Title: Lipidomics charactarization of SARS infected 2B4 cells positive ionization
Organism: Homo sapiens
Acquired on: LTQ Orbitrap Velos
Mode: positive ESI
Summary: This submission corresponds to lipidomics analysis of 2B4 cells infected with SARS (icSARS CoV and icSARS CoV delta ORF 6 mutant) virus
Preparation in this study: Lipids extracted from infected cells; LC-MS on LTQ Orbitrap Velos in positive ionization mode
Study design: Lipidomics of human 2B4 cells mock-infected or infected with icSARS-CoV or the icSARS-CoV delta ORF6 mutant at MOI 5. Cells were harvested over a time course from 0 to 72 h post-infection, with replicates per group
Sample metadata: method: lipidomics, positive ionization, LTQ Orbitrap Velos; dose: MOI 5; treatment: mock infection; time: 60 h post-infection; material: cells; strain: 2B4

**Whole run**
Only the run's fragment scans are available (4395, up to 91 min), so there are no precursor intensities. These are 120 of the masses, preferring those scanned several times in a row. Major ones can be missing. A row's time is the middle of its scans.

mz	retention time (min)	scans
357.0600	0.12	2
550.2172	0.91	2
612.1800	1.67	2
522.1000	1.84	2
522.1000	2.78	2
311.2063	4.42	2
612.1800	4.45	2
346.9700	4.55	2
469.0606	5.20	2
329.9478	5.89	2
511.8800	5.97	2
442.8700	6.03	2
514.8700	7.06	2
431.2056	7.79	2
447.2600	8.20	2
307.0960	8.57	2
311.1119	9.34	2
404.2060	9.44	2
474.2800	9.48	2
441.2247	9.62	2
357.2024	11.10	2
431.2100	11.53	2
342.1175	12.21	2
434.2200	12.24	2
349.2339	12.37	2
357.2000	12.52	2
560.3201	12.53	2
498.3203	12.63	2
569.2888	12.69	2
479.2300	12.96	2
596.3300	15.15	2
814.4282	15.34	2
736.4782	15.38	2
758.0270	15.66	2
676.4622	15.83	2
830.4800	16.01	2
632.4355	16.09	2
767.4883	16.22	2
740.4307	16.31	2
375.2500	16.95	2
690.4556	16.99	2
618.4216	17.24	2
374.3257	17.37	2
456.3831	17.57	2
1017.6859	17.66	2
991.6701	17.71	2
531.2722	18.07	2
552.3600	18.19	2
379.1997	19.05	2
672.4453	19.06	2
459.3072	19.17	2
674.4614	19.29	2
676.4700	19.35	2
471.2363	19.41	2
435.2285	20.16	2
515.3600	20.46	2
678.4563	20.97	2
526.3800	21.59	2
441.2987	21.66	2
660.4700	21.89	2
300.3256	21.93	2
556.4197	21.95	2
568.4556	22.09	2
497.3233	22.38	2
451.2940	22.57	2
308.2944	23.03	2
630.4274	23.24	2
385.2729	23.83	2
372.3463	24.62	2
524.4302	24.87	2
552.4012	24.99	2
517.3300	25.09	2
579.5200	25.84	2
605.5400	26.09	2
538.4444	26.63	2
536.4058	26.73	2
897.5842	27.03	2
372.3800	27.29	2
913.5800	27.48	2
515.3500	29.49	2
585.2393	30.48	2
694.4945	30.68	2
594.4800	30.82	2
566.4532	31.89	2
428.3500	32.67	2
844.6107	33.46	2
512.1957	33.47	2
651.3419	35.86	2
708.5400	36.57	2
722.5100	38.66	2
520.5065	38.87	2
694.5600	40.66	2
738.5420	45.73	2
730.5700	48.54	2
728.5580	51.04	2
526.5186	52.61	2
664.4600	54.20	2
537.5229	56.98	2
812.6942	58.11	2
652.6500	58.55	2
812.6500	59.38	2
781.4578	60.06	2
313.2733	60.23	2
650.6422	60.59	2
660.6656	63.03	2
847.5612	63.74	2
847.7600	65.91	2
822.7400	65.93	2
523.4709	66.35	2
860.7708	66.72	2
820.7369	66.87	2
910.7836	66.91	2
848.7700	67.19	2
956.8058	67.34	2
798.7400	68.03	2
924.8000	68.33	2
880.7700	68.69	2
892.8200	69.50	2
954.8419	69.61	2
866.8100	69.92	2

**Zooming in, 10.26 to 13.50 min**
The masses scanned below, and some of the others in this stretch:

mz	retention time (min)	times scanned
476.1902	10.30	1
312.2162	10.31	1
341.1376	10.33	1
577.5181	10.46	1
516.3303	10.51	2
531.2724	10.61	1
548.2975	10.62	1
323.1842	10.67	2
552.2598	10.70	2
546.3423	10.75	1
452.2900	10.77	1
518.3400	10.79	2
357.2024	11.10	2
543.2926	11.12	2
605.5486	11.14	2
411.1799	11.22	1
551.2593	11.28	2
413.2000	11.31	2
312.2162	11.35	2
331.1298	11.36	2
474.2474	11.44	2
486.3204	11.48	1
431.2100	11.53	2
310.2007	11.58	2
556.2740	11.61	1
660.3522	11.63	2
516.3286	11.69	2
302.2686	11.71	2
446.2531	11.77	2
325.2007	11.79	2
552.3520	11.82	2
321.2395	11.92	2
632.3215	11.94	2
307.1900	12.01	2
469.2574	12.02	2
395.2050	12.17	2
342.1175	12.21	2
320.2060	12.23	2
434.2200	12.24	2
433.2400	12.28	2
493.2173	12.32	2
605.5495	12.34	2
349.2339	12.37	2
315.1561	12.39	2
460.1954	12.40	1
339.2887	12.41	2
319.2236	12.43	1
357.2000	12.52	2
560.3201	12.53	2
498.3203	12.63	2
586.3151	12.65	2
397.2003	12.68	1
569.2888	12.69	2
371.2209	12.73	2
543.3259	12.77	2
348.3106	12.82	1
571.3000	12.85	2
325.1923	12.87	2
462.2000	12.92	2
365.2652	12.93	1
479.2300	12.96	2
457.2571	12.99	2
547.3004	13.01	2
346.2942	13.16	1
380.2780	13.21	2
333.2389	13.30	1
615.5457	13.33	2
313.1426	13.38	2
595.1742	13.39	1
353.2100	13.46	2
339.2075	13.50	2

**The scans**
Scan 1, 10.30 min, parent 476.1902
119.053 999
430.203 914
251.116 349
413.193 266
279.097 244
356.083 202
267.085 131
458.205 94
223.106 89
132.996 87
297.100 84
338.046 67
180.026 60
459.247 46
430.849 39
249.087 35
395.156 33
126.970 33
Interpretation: Ion formula probably C24H30NO9+. A better scan would help confirm this.

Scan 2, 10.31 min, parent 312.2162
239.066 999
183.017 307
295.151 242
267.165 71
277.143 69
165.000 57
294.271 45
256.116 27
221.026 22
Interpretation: Ion formula C17H30NO4+; adduct and structure open. A better scan would help confirm this. Some main peaks are unassigned, so the spectrum may be mixed.

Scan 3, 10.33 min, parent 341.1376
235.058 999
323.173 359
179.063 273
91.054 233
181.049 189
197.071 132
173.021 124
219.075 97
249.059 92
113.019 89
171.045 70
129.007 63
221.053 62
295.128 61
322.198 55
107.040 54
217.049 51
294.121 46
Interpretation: Ion formula probably C20H21O5+.

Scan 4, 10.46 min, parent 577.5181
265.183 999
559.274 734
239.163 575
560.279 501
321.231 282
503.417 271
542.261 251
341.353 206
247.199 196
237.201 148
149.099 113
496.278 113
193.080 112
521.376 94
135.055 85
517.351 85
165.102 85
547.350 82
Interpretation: Ion formula C37H69O4+; adduct and structure open. A better scan would help confirm this. Some main peaks are unassigned, so the spectrum may be mixed.

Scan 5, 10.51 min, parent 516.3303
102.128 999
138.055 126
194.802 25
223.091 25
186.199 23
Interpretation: Formula candidates: C30H46NO6+, score 0.72. Under C30H46NO6+: assigned ions: 138.055 C7H8NO2+, 102.128 C6H16N+. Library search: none.

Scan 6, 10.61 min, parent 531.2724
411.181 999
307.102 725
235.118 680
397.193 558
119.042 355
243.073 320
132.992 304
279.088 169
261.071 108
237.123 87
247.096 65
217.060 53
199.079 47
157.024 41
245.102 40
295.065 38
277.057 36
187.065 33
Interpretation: Ion formula probably C33H39O6+. This ion alone may not settle the call.
Peak assignments:
  411.181: C24H27O6+
  397.193: C31H25+
  247.096: C14H15O4+
  245.102: C11H17O6+
  235.118: C10H19O6+

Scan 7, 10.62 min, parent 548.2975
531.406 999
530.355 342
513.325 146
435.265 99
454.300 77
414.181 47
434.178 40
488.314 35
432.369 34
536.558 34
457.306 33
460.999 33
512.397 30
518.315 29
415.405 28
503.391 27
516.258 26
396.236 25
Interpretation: Ion formula probably C33H42NO6+. A better scan would help confirm this. Some main peaks are unassigned, so the spectrum may be mixed.

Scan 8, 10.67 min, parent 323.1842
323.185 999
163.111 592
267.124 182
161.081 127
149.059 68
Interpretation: Ion formula probably C18H27O5+.
Peak assignments:
  323.185: C18H27O5+ (precursor)
  267.124: C14H19O5+
  163.111: C11H15O+
  161.081: C7H13O4+
  149.059: C9H9O2+

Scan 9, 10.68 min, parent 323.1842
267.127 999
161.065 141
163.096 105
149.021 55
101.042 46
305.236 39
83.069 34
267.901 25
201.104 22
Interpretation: Ion formula probably C18H27O5+. A better scan would help confirm this. Some main peaks are unassigned, so the spectrum may be mixed.

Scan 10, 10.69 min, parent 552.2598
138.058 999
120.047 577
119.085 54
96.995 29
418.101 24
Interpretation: Fragments with one fitting formula: 119.085 C9H11+. Formula candidates: C28H42NO8S+, score 0.15. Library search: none.

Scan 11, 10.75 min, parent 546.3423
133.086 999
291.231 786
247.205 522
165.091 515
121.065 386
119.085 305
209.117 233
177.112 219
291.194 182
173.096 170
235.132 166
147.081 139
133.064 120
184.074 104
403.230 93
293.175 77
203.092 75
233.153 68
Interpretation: Formula candidates: C31H48NO7+, score 0.66. Under C31H48NO7+: fragments: 293.175 C17H25O4+, 291.231 C19H31O2+, 291.194 C18H27O3+, 247.205 C17H27O+, 235.132 C14H19O3+, 233.153 C15H21O2+, 209.117 C12H17O3+, 203.092 C9H15O5+, 173.096 C12H13O+, 165.091 C10H13O2+, 147.081 C10H11O+, 133.064 C9H9O+, 121.065 C8H9O+, 119.085 C9H11+. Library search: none.

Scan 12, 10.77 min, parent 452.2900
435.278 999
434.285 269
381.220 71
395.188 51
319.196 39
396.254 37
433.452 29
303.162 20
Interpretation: Ion formula probably C27H38N3O3+. A better scan would help confirm this. Some main peaks are unassigned, so the spectrum may be mixed.

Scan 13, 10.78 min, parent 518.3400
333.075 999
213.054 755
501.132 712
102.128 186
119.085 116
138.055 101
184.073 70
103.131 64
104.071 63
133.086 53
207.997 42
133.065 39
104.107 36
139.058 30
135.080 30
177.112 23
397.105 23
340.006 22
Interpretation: Fragments with one fitting formula: 133.086 C6H13O3+, 119.085 C9H11+, 104.071 C4H10NO2+, 102.128 C6H16N+. No formula scored well. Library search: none.

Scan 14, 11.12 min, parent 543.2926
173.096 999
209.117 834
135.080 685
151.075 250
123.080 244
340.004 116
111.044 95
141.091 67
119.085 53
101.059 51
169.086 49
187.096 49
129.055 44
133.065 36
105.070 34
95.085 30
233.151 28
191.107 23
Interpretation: Ion formula probably C31H43O8+.
Peak assignments:
  209.117: C12H17O3+
  187.096: C9H15O4+
  173.096: C12H13O+
  169.086: C9H13O3+
  151.075: C9H11O2+
  141.091: C8H13O2+
  135.080: C9H11O+
  129.055: C6H9O3+
  123.080: C8H11O+
  119.085: C9H11+
  111.044: C6H7O2+
  101.059: C5H9O2+

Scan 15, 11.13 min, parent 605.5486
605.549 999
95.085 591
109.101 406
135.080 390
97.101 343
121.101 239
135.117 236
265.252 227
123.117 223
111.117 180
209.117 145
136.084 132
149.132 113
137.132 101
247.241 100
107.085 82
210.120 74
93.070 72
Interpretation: Likely formula C39H74O5 ([M+H-H2O]+, ion C39H73O4+).
Peak assignments:
  605.549: C39H73O4+ (precursor)
  265.252: C18H33O+
  247.241: C18H31+
  209.117: C12H17O3+
  149.132: C11H17+
  137.132: C10H17+
  135.117: C10H15+
  135.080: C9H11O+
  123.117: C9H15+
  121.101: C9H13+
  111.117: C8H15+
  109.101: C8H13+
  107.085: C8H11+
  97.101: C7H13+
  95.085: C7H11+
  93.070: C7H9+

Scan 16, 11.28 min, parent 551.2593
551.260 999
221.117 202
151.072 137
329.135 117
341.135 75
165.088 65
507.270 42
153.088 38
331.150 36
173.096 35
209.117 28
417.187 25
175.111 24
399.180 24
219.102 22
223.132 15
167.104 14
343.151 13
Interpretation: Ion formula probably C30H40NaO8+. A better scan would help confirm this.
Peak assignments:
  551.260: C30H40NaO8+ (precursor)
  507.270: C29H40NaO6+
  417.187: C21H30NaO7+
  399.180: C23H27O6+
  343.151: C18H24NaO5+
  341.135: C18H22NaO5+
  331.150: C17H24NaO5+
  329.135: C17H22NaO5+
  223.132: C13H19O3+
  221.117: C13H17O3+
  219.102: C13H15O3+
  209.117: C12H17O3+
  175.111: C12H15O+
  173.096: C12H13O+
  167.104: C8H16NaO2+
  165.088: C8H14NaO2+
  153.088: C7H14NaO2+
  151.072: C7H12NaO2+

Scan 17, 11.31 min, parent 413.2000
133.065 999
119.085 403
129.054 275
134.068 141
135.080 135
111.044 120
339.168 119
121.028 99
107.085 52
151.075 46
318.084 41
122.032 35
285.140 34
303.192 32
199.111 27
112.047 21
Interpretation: Fragments with one fitting formula: 119.085 C9H11+, 111.044 C6H7O2+, 107.085 C8H11+. No formula scored well. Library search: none.

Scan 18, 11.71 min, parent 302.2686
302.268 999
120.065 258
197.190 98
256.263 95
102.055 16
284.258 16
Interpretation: Ion formula probably C17H36NO3+.
Peak assignments:
  302.268: C17H36NO3+ (precursor)
  284.258: C17H34NO2+
  256.263: C16H34NO+
  197.190: C13H25O+
  120.065: C4H10NO3+
  102.055: C4H8NO2+

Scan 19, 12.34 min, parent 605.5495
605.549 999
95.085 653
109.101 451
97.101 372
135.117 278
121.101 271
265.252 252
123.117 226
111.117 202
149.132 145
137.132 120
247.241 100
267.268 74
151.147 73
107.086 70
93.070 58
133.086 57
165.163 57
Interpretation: Ion formula C39H73O4+; adduct and structure open.
Peak assignments:
  605.549: C39H73O4+ (precursor)
  267.268: C18H35O+
  265.252: C18H33O+
  247.241: C18H31+
  165.163: C12H21+
  151.147: C11H19+
  149.132: C11H17+
  137.132: C10H17+
  135.117: C10H15+
  123.117: C9H15+
  121.101: C9H13+
  111.117: C8H15+
  109.101: C8H13+
  107.086: C8H11+
  97.101: C7H13+
  95.085: C7H11+
  93.070: C7H9+

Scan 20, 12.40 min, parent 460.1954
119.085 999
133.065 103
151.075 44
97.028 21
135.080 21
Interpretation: Formula only (level 4): C24H26O8, [M+NH4]+.
Peak assignments:
  151.075: C9H11O2+
  133.065: C9H9O+
  119.085: C9H11+

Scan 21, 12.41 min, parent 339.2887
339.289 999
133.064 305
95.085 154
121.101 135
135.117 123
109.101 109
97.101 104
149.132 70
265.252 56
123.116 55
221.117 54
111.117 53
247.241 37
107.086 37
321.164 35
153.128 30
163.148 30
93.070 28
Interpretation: Ion formula C21H39O3+; adduct and structure open.
Peak assignments:
  339.289: C21H39O3+ (precursor)
  265.252: C18H33O+
  247.241: C18H31+
  163.148: C12H19+
  153.128: C10H17O+
  149.132: C11H17+
  135.117: C10H15+
  133.064: C9H9O+
  123.116: C9H15+
  121.101: C9H13+
  111.117: C8H15+
  109.101: C8H13+
  107.086: C8H11+
  97.101: C7H13+
  95.085: C7H11+
  93.070: C7H9+

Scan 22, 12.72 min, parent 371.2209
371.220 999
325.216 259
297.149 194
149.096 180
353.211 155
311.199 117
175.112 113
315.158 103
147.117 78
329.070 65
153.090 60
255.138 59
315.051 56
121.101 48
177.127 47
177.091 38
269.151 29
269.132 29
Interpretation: Ion formula C23H31O4+; adduct and structure open.
Peak assignments:
  371.220: C23H31O4+ (precursor)
  353.211: C23H29O3+
  325.216: C22H29O2+
  315.158: C19H23O4+
  311.199: C21H27O2+
  297.149: C19H21O3+
  269.132: C21H17+
  255.138: C17H19O2+
  177.127: C12H17O+
  177.091: C11H13O2+
  175.112: C12H15O+
  153.090: C9H13O2+
  149.096: C10H13O+
  147.117: C11H15+
  121.101: C9H13+

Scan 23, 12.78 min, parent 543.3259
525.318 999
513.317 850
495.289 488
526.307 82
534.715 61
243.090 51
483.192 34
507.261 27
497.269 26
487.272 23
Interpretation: Mass differences fit H2O to 525.318, CH2O to 513.317. No formula scored well. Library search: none.

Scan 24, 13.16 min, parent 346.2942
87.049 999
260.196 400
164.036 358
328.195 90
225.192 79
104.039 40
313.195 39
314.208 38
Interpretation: Ion formula C19H40NO4+; adduct and structure open. A better scan would help confirm this. Some main peaks are unassigned, so the spectrum may be mixed.

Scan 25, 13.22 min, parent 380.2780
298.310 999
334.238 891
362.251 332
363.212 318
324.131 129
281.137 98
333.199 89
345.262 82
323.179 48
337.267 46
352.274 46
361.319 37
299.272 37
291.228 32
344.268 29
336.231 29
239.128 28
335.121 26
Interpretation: Ion formula probably C22H38NO4+. Some main peaks are unassigned, so the spectrum may be mixed.

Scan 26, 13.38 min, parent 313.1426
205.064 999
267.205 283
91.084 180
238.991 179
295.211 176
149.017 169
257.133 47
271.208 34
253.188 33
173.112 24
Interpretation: Ion formula C19H21O4+; adduct and structure open. A better scan would help confirm this. Some main peaks are unassigned, so the spectrum may be mixed.

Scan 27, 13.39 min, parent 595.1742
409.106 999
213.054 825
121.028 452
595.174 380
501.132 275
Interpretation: Ion formula probably C38H27O7+.
Peak assignments:
  595.174: C38H27O7+ (precursor)
  501.132: C32H21O6+
  409.106: C26H17O5+
  213.054: C13H9O3+
  121.028: C7H5O2+

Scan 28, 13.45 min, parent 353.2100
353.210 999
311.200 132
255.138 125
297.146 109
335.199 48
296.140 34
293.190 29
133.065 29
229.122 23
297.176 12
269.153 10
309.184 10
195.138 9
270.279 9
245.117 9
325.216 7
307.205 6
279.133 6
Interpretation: Ion formula C23H29O3+; adduct and structure open.
Peak assignments:
  353.210: C23H29O3+ (precursor)
  335.199: C23H27O2+
  325.216: C22H29O2+
  311.200: C21H27O2+
  309.184: C21H25O2+
  307.205: C22H27O+
  296.140: C19H20O3+•
  293.190: C21H25O+
  269.153: C18H21O2+
  255.138: C17H19O2+
  245.117: C15H17O3+
  229.122: C15H17O2+
  195.138: C12H19O2+
  133.065: C9H9O+

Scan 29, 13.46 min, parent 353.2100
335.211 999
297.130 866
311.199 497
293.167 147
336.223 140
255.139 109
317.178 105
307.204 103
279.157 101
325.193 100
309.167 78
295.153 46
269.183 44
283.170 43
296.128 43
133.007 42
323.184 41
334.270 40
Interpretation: Ion formula probably C23H29O3+. Some main peaks are unassigned, so the spectrum may be mixed.

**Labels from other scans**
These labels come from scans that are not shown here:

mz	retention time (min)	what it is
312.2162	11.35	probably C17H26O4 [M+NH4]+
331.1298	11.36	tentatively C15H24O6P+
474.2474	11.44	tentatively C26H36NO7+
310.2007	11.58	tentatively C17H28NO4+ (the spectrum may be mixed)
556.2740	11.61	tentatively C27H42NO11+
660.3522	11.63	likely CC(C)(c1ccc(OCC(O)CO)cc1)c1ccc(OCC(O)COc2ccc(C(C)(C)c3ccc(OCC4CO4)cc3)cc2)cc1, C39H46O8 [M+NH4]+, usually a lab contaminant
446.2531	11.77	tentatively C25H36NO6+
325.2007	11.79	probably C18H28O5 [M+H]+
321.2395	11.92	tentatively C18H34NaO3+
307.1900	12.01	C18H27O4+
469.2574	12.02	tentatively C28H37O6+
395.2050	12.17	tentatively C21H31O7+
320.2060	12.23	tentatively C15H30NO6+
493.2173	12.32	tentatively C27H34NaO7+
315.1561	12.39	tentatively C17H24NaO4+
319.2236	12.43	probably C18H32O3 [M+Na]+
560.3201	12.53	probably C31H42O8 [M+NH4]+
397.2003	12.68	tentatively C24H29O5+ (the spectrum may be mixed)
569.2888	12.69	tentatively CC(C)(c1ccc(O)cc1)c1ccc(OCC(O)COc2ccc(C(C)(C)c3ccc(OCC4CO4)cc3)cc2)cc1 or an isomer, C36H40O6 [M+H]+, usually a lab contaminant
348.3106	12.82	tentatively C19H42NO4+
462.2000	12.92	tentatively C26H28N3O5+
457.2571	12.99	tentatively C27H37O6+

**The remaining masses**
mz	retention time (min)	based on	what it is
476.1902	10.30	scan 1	tentatively C24H30NO9+
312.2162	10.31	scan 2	probably C17H30NO4+ (the spectrum may be mixed)
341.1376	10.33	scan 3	tentatively C20H21O5+
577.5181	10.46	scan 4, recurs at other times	probably C37H69O4+ (the spectrum may be mixed) (perhaps background, or a peak's tail)
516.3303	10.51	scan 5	no label
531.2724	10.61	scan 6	tentatively C33H39O6+
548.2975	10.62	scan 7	tentatively C33H42NO6+ (the spectrum may be mixed)
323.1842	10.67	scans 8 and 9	tentatively C18H27O5+
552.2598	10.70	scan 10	no label
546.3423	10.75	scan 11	no label
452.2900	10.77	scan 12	tentatively C27H38N3O3+ (the spectrum may be mixed)
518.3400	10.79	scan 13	no label
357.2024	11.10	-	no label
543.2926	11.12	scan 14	tentatively C31H43O8+
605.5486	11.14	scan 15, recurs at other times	probably C39H74O5 [M+H-H2O]+ (perhaps background, or a peak's tail)
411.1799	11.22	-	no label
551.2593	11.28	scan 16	tentatively C30H40NaO8+
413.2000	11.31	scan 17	no label
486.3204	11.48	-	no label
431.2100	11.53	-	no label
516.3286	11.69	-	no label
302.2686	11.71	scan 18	tentatively C17H36NO3+
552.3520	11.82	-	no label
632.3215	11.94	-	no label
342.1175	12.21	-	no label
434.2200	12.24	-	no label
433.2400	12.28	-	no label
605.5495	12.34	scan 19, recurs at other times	C39H73O4+ (perhaps background, or a peak's tail)
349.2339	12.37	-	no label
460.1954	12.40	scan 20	probably C24H26O8 [M+NH4]+
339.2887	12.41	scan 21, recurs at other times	C21H39O3+ (perhaps background, or a peak's tail)
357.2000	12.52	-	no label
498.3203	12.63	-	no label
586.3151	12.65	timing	probably [M+NH4]+ of the molecule that gives 569.2888 (C36H40O6), usually a lab contaminant
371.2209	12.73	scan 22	C23H31O4+
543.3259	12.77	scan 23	no label
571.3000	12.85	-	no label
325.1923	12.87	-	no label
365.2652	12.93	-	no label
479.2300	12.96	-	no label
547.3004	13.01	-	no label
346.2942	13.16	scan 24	probably C19H40NO4+ (the spectrum may be mixed)
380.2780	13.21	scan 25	tentatively C22H38NO4+ (the spectrum may be mixed)
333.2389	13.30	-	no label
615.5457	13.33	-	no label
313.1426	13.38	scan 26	probably C19H21O4+ (the spectrum may be mixed)
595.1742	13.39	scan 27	tentatively C38H27O7+
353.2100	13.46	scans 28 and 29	C23H29O3+
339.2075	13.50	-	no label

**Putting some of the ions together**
- At 12.69 min, 2 masses probably come from one molecule, tentatively CC(C)(c1ccc(O)cc1)c1ccc(OCC(O)COc2ccc(C(C)(C)c3ccc(OCC4CO4)cc3)cc2)cc1 or an isomer (C36H40O6), usually a lab contaminant: 569.2888 [M+H]+ and 586.3151 [M+NH4]+.